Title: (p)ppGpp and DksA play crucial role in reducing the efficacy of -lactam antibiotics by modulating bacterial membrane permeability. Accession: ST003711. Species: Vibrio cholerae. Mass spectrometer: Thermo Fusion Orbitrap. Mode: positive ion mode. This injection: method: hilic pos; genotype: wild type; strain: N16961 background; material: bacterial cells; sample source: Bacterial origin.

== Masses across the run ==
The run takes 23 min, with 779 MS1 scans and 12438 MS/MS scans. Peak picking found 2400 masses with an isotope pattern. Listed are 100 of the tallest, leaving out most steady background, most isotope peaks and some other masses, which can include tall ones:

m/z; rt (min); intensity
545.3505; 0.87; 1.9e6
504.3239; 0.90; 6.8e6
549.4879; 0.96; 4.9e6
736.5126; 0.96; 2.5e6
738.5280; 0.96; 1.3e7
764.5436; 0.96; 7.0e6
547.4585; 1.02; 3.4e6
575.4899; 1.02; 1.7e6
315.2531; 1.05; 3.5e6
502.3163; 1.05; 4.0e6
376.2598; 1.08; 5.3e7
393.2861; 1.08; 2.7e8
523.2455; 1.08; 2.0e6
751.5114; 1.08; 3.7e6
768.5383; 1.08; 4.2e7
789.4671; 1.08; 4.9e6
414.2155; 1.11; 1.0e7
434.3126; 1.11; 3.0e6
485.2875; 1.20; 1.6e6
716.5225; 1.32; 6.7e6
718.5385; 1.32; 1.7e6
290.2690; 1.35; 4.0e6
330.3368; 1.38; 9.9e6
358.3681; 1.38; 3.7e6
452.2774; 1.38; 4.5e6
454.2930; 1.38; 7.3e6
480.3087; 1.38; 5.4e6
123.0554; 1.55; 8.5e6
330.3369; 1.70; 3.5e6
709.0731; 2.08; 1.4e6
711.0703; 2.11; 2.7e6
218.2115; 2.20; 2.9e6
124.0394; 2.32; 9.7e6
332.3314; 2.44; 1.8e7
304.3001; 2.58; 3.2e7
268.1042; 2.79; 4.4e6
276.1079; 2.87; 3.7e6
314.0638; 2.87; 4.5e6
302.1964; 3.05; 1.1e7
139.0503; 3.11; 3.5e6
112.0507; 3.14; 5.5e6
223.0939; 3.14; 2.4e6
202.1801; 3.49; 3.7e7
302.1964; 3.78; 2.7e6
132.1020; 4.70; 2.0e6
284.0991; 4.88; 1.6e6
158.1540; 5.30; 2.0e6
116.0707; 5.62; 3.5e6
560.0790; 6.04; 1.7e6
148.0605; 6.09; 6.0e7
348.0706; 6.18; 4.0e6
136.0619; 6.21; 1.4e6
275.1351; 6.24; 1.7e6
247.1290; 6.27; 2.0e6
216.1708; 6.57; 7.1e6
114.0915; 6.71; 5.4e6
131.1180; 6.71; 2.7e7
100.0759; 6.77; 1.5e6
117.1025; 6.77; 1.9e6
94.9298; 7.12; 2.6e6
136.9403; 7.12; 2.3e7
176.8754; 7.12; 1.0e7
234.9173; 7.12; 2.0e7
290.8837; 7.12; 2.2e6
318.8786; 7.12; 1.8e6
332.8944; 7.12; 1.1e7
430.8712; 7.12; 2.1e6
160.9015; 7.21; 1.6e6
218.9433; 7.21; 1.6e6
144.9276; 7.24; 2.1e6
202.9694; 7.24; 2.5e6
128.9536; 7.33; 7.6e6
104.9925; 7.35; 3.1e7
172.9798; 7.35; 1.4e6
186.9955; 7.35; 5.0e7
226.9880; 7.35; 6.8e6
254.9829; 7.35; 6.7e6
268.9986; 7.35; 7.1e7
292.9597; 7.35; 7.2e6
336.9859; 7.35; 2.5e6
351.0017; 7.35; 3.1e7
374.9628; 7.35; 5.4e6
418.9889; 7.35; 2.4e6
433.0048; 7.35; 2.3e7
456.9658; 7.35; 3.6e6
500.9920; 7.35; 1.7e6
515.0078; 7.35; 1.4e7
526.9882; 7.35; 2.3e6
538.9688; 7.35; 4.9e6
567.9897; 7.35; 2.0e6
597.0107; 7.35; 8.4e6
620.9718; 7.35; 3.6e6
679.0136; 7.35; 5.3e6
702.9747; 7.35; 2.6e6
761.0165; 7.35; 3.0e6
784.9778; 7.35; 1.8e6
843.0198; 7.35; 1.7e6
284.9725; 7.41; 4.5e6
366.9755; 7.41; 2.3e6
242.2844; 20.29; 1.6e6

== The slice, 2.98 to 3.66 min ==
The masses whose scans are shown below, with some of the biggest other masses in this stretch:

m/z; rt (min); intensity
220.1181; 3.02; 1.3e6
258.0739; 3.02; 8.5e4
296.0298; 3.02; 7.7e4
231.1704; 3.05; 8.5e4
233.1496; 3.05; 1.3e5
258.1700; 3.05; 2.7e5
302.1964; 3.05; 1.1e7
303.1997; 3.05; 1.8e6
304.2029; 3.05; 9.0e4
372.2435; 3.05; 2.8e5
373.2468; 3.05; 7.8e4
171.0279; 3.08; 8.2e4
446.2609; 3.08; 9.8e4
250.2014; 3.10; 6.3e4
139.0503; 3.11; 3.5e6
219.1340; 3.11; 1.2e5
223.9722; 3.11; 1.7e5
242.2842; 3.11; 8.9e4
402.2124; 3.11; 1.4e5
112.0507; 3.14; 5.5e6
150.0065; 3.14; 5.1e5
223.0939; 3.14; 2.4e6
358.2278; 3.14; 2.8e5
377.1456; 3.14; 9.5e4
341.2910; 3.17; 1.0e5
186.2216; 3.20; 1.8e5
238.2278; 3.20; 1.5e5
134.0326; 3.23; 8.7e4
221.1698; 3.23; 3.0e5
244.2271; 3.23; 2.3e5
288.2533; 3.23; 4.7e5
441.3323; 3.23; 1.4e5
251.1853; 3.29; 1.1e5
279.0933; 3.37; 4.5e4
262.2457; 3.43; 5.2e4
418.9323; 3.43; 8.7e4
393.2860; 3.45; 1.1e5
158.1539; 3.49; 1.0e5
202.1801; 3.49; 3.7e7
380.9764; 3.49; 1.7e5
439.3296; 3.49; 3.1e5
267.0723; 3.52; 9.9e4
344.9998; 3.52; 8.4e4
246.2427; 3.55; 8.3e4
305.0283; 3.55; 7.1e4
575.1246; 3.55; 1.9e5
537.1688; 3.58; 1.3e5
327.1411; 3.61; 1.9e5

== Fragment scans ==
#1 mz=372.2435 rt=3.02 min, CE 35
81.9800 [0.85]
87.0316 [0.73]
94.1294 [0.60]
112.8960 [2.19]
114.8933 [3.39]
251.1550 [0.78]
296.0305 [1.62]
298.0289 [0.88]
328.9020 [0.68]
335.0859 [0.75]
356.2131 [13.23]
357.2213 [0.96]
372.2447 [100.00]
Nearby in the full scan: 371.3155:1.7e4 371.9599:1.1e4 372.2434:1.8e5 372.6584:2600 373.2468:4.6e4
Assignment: [M]+ of C25H30N3; best candidate, uncertain: Gentian violet cation, CN(C)c1ccc(C(=C2C=CC(=[N+](C)C)C=C2)c2ccc(N(C)C)cc2)cc1. Estimated probability 0.67.
Annotated peaks: 251.1550: C17H19N2+ (C8H11N lost) | 356.2131: C24H26N3+ (CH4 lost) | 372.2447: C25H30N3+ (precursor)
Ranked candidates for C25H30N3 [M]+: 67% Gentian violet cation, CN(C)c1ccc(C(=C2C=CC(=[N+](C)C)C=C2)c2ccc(N(C)C)cc2)cc1 | 33% not listed

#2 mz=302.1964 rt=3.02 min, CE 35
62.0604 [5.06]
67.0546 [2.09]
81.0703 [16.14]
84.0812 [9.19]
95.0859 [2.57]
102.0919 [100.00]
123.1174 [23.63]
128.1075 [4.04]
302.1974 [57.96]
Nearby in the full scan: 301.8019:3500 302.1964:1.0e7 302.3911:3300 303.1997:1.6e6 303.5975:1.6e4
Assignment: [M+H]+ of C15H27NO5; best candidate, uncertain: CC1(C)CC(OC(=O)CCC(=O)O)CC(C)(C)N1CCO. Estimated probability 0.65.
Annotated peaks: 62.0604: C2H8NO+ | 81.0703: C6H9+ | 84.0812: C5H10N+ | 102.0919: C5H12NO+ | 123.1174: C9H15+ (C6H13NO5 lost) | 128.1075: C7H14NO+ (C8H14O4 lost) | 302.1974: C15H28NO5+ (precursor)
Ranked candidates for C15H27NO5 [M+H]+: 65% CC1(C)CC(OC(=O)CCC(=O)O)CC(C)(C)N1CCO | 5% CC1(C)CC(O)CC(C)(C)N1CCOC(=O)CCC(=O)O | 4% CCON1C(C)(C)CC(OC(=O)CCC(=O)O)CC1(C)C | 3% CC(O)N1C(C)(C)CC(OC(=O)CCC(=O)O)CC1(C)C | 23% not listed

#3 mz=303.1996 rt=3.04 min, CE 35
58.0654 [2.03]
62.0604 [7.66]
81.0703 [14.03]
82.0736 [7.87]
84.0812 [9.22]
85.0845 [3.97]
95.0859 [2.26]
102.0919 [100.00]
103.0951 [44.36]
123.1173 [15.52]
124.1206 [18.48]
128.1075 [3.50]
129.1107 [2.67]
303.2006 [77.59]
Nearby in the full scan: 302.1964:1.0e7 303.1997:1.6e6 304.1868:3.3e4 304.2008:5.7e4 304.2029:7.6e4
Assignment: [M+H]+ of C15H27NO5; best candidate, uncertain: CC1(C)CC(OC(=O)CCC(=O)O)CC(C)(C)N1CCO. The selected precursor is its M+1 isotope peak. Estimated probability 0.59.

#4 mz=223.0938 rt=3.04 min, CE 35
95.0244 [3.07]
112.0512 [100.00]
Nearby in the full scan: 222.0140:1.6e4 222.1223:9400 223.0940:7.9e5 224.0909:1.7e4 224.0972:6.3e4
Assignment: The ion is C8H11N6O2+. Estimated probability 1.00.
Annotated peaks: 112.0512: C4H6N3O+ (C4H5N3O lost)

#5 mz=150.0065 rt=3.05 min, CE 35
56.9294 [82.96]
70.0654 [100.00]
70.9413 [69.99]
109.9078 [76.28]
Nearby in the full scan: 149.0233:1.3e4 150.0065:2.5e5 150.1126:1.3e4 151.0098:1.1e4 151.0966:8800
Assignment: The ion is C4H5KN3O+. This ion alone may not settle the call. Much of the strong signal is not assigned to this ion.

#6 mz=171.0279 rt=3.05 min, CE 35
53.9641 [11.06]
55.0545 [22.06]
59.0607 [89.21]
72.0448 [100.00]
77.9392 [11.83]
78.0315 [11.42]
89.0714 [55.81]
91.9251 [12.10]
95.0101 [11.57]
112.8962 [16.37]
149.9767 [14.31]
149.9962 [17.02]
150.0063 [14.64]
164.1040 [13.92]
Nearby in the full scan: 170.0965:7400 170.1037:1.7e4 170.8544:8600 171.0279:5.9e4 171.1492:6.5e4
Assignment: Best ion formula, uncertain: C3H8KN4O2+. This ion alone may not settle the call. The spectrum may be mixed.

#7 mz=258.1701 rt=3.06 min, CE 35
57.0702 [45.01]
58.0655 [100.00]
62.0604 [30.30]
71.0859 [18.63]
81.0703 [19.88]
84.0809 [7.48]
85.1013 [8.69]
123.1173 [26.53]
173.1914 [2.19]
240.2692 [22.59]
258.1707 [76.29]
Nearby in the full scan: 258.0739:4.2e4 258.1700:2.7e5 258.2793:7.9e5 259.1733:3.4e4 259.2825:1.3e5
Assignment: Best ion formula, uncertain: C13H24NO4+. Estimated probability 0.69. The spectrum may be mixed.
Annotated peaks: 57.0702: C4H9+ | 58.0655: C3H8N+ | 62.0604: C2H8NO+ (C11H16O3 lost) | 71.0859: C5H11+ (C8H13NO4 lost) | 81.0703: C6H9+ (C7H15NO4 lost) | 84.0809: C5H10N+ (C8H14O4 lost) | 85.1013: C6H13+ (C7H11NO4 lost) | 123.1173: C9H15+ (C4H9NO4 lost) | 258.1707: C13H24NO4+ (precursor)

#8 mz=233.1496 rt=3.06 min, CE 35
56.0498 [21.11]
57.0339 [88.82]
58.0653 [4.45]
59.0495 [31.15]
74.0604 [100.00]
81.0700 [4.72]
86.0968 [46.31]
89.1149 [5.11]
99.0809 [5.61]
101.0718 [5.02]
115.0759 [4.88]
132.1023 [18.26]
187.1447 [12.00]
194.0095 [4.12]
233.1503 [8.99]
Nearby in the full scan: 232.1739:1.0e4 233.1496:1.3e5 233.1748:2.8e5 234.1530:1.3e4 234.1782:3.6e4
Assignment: C10H21N2O4+; most likely C10H20N2O4 as [M+H]+. No structure assigned. Estimated probability 0.95. The spectrum may be mixed.
Annotated peaks: 56.0498: C3H6N+ (C7H15NO4 lost) | 57.0339: C3H5O+ (C7H16N2O3 lost) | 58.0653: C3H8N+ (C7H13NO4 lost) | 59.0495: C3H7O+ (C7H14N2O3 lost) | 74.0604: C3H8NO+ (C7H13NO3 lost) | 81.0700: C6H9+ (C4H12N2O4 lost) | 86.0968: C5H12N+ (C5H9NO4 lost) | 99.0809: C6H11O+ (C4H10N2O3 lost) | 101.0718: C4H9N2O+ (C6H12O3 lost) | 115.0759: C6H11O2+ (C4H10N2O2 lost) | 132.1023: C6H14NO2+ (C4H7NO2 lost) | 187.1447: C9H19N2O2+ (CH2O2 lost) | 233.1503: C10H21N2O4+ (precursor)

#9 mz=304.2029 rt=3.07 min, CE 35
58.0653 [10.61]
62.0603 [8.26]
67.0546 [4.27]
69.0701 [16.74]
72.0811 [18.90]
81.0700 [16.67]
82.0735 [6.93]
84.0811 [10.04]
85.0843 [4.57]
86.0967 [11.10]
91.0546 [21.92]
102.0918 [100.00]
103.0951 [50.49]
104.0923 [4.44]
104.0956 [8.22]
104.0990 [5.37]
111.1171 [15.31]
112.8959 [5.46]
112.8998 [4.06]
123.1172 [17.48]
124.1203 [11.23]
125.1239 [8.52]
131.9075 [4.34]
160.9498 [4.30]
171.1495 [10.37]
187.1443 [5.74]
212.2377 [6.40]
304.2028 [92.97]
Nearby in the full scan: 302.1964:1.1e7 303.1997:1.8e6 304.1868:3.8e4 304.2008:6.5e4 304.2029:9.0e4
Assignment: [M+H]+ of C15H27NO5; best candidate, uncertain: CC1(C)CC(OC(=O)CCC(=O)O)CC(C)(C)N1CCO. The selected precursor is its M+2 isotope peak. Estimated probability 0.50. The spectrum may be mixed.

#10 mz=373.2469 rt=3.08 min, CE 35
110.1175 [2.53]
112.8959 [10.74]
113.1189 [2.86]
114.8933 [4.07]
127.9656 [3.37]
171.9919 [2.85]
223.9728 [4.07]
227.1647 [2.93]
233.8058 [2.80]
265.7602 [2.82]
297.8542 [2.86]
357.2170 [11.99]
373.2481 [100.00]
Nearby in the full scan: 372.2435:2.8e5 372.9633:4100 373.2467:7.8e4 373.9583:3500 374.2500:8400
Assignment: Best ion formula, uncertain: C25H30N3+. The selected precursor is its M+1 isotope peak.

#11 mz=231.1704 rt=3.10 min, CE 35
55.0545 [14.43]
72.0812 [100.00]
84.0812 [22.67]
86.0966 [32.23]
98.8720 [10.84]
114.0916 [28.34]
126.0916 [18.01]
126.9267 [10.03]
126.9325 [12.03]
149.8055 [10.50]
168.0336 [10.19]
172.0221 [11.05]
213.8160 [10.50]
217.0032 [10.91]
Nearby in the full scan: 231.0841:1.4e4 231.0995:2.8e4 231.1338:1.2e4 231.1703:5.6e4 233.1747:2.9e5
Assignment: C11H23N2O3+; most likely C11H22N2O3 as [M+H]+. No structure assigned. Estimated probability 0.81. The spectrum may be mixed.
Annotated peaks: 55.0545: C4H7+ (C7H16N2O3 lost) | 72.0812: C4H10N+ (C7H13NO3 lost) | 84.0812: C5H10N+ (C6H13NO3 lost) | 86.0966: C5H12N+ (C6H11NO3 lost) | 114.0916: C6H12NO+ (C5H11NO2 lost) | 126.0916: C7H12NO+ (C4H11NO2 lost)
Ranked candidates for C11H22N2O3 [M+H]+: 14% Valylleucine, CC(C)CC(NC(=O)C(N)C(C)C)C(=O)O | 5% ValylIsoleucine, CCC(C)C(NC(=O)C(N)C(C)C)C(=O)O | 81% not listed

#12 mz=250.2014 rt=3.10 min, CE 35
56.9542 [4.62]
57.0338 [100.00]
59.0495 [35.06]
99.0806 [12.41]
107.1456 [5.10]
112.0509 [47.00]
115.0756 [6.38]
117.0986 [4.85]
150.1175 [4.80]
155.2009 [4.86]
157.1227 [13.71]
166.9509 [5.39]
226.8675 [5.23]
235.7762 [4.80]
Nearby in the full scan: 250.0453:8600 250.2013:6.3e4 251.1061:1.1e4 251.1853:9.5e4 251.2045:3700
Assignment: Best ion formula, uncertain: C12H28NO4+. Estimated probability 0.67.
Annotated peaks: 57.0338: C3H5O+ | 59.0495: C3H7O+ (C9H21NO3 lost) | 99.0806: C6H11O+ | 115.0756: C6H11O2+ | 157.1227: C9H17O2+
Ranked candidates for C12H24O4 [M+NH4]+: 30% C=CCOCC(C)OCC(C)OCC(C)O | 5% 2-[2-(2-prop-2-enoxypropoxy)propoxy]propan-1-ol, C=CCOC(C)COC(C)COC(C)CO | 65% not listed

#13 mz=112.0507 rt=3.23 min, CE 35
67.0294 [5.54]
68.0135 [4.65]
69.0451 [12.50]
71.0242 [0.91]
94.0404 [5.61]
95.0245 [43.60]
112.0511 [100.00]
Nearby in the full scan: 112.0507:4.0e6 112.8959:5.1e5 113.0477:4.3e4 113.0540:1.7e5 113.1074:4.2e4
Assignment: Comes out with scan 5, and together they fit one molecule, C4H5N3O, as [M+K]+ there and [M+H]+ here. Cytosine, C4H5N3O, [M+H]+, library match (level 2). SMILES c1cc(=N)[nH]c(O)n1.
Annotated peaks: 67.0294: C3H3N2+ (CH3NO lost) | 68.0135: C3H2NO+ (CH4N2 lost) | 69.0451: C3H5N2+ (HNCO lost) | 71.0242: C2H3N2O+ (C2H3N lost) | 94.0404: C4H4N3+ (H2O lost) | 95.0245: C4H3N2O+ (NH3 lost) | 112.0511: C4H6N3O+ (precursor)

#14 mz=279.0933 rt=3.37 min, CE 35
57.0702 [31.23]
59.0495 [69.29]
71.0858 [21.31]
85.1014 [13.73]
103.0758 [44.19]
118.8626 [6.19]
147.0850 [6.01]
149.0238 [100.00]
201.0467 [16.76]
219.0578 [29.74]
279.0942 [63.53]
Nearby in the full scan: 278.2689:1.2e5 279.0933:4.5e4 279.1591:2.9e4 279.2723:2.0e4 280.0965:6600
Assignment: Best ion formula, uncertain: C18H16OP+. The spectrum may be mixed.

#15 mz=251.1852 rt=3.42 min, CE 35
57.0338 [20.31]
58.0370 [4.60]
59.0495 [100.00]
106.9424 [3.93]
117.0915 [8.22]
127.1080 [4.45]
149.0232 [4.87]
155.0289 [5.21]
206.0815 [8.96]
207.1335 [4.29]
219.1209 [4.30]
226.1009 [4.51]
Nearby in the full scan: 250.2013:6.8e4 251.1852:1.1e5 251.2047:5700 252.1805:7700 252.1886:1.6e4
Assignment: [M+H]+ of C12H26O5; a weak lead is Tetrapropylene glycol, CC(O)COC(C)COC(C)COC(C)CO or something close to it. Estimated probability 0.51. Likely class: Organooxygen compounds.
Annotated peaks: 57.0338: C3H5O+ | 59.0495: C3H7O+ (C9H20O4 lost) | 117.0915: C6H13O2+ (C6H14O3 lost)
Ranked candidates for C12H26O5 [M+H]+: 37% Tetrapropylene glycol, CC(O)COC(C)COC(C)COC(C)CO | 7% CC(O)COCC(C)OC(C)COCC(C)O | 6% 1-[2-[2-(2-hydroxypropoxy)propoxy]propoxy]propan-2-ol, CC(O)COCC(C)OCC(C)OCC(C)O | 4% 3-[3-[3-(3-hydroxypropoxy)propoxy]propoxy]propan-1-ol, OCCCOCCCOCCCOCCCO | 46% not listed

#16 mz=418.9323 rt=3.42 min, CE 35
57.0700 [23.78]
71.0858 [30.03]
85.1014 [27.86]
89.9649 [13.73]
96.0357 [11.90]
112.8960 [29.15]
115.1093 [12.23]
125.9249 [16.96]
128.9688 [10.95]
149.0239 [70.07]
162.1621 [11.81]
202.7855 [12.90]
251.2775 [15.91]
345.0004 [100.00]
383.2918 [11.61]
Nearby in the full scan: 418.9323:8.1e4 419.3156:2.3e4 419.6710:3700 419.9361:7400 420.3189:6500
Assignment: Low-mass fragments fit 85.1014 C6H13+, 71.0858 C5H11+, 57.0700 C4H9+.

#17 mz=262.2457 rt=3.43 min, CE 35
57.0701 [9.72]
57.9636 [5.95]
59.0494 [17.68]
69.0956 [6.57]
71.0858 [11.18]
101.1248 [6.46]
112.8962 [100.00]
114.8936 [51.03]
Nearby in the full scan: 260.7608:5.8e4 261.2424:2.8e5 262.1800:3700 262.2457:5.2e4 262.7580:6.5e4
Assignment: The ion is C15H33O3+. The selected precursor is its M+1 isotope peak. The spectrum may be mixed.

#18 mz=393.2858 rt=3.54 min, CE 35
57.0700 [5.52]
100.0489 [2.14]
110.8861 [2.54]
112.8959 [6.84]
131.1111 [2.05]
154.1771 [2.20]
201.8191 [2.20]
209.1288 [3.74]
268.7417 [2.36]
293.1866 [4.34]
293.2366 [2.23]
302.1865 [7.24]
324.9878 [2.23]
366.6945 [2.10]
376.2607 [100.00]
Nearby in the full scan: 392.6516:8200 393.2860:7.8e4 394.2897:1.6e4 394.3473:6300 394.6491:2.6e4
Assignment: [M+NH4]+ of C21H33N3O3; a weak lead is CC(C)(C)C(=O)Nc1cc(NC(=O)C(C)(C)C)cc(NC(=O)C(C)(C)C)c1 or something close to it. Estimated probability 0.51.
Annotated peaks: 57.0700: C4H9+ | 293.1866: C16H25N2O3+ (C5H12N2 lost) | 376.2607: C21H34N3O3+ (NH3 lost)
Ranked candidates for C21H33N3O3 [M+NH4]+: 36% CC(C)(C)C(=O)Nc1cc(NC(=O)C(C)(C)C)cc(NC(=O)C(C)(C)C)c1 | 64% not listed

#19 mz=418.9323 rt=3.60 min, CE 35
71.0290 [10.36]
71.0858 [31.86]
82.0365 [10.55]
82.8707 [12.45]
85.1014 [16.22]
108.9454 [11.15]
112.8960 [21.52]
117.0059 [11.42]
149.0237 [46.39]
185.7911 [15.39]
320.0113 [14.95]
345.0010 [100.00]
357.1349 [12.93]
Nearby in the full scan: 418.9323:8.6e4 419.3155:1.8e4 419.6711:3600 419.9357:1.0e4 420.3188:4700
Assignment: Low-mass fragments fit 85.1014 C6H13+, 71.0858 C5H11+.

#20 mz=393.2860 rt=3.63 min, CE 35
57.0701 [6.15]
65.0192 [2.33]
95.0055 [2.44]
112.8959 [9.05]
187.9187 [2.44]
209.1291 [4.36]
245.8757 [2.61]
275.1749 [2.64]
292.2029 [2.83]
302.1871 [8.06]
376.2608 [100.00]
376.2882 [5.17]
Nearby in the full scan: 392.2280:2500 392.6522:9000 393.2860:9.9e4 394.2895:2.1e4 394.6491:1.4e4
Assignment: [M+NH4]+ of C21H33N3O3; a weak lead is CC(C)(C)C(=O)Nc1cc(NC(=O)C(C)(C)C)cc(NC(=O)C(C)(C)C)c1 or something close to it. Estimated probability 0.51.
Annotated peaks: 57.0701: C4H9+ | 209.1291: C11H17N2O2+ (C10H20N2O lost) | 376.2608: C21H34N3O3+ (NH3 lost)
Ranked candidates for C21H33N3O3 [M+NH4]+: 36% CC(C)(C)C(=O)Nc1cc(NC(=O)C(C)(C)C)cc(NC(=O)C(C)(C)C)c1 | 64% not listed

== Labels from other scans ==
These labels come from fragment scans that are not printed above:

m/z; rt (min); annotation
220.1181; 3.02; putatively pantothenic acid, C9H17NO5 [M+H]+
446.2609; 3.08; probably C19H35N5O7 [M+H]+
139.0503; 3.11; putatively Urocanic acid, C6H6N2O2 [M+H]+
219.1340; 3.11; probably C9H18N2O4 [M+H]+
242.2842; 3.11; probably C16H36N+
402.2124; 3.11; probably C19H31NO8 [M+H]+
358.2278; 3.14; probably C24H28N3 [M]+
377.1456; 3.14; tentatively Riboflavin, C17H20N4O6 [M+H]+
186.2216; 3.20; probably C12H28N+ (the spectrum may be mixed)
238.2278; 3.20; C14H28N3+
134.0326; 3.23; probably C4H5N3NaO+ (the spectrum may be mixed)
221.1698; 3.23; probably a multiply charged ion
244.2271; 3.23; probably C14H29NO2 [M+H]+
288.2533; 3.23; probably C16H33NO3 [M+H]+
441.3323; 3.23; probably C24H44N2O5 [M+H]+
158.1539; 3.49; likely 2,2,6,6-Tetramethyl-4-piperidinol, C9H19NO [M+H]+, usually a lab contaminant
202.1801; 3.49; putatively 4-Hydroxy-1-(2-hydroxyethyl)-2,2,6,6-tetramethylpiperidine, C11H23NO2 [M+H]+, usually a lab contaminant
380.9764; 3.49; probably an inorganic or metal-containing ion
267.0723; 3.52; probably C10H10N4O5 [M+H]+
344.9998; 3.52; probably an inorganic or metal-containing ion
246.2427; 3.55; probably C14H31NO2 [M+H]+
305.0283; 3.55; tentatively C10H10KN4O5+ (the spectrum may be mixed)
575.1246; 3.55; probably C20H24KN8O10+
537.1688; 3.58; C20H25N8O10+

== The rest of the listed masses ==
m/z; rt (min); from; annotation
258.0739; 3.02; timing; probably [M+K]+ of the molecule that gives 220.1181 (putatively pantothenic acid)
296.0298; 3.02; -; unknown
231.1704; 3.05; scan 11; probably C11H22N2O3 [M+H]+ (the spectrum may be mixed)
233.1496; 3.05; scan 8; probably C10H20N2O4 [M+H]+ (the spectrum may be mixed)
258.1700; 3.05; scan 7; tentatively C13H24NO4+ (the spectrum may be mixed)
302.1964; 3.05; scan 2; tentatively CC1(C)CC(OC(=O)CCC(=O)O)CC(C)(C)N1CCO, C15H27NO5 [M+H]+, usually a lab contaminant
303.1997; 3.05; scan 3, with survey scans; probably an isotope peak of 302.1964
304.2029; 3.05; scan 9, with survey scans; probably an isotope peak of 302.1964
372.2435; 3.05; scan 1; tentatively Gentian violet cation, C25H30N3 [M]+, usually a lab contaminant
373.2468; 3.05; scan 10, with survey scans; probably an isotope peak of 372.2435
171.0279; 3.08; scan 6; tentatively C3H8KN4O2+ (the spectrum may be mixed)
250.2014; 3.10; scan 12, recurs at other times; tentatively C12H28NO4+ (perhaps background, or a peak's tail)
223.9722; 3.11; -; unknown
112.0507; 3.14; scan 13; putatively Cytosine, C4H5N3O [M+H]+
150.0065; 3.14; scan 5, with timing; probably [M+K]+ of the molecule that gives 112.0507 (putatively Cytosine)
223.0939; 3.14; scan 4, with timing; probably [2M+H]+ of the molecule that gives 112.0507 (putatively Cytosine)
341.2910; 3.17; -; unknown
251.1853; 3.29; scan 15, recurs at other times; tentatively Tetrapropylene glycol or an isomer, C12H26O5 [M+H]+, usually a lab contaminant (perhaps background, or a peak's tail)
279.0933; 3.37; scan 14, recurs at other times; tentatively C18H16OP+ (the spectrum may be mixed) (perhaps background, or a peak's tail)
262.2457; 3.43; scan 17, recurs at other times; perhaps an isotope peak of C15H33O3+ (perhaps background, or a peak's tail)
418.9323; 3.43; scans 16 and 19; unknown
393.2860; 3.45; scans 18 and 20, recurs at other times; tentatively CC(C)(C)C(=O)Nc1cc(NC(=O)C(C)(C)C)cc(NC(=O)C(C)(C)C)c1 or an isomer, C21H33N3O3 [M+NH4]+, usually a lab contaminant (perhaps background, or a peak's tail)
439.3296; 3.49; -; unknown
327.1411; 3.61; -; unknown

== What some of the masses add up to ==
- At 3.02 min, 2 masses probably come from one molecule, putatively pantothenic acid (C9H17NO5): 220.1181 [M+H]+ and 258.0739 [M+K]+.
- At 3.14 min, 3 masses probably come from one molecule, putatively Cytosine (C4H5N3O): 112.0507 [M+H]+, 150.0065 [M+K]+ and 223.0939 [2M+H]+.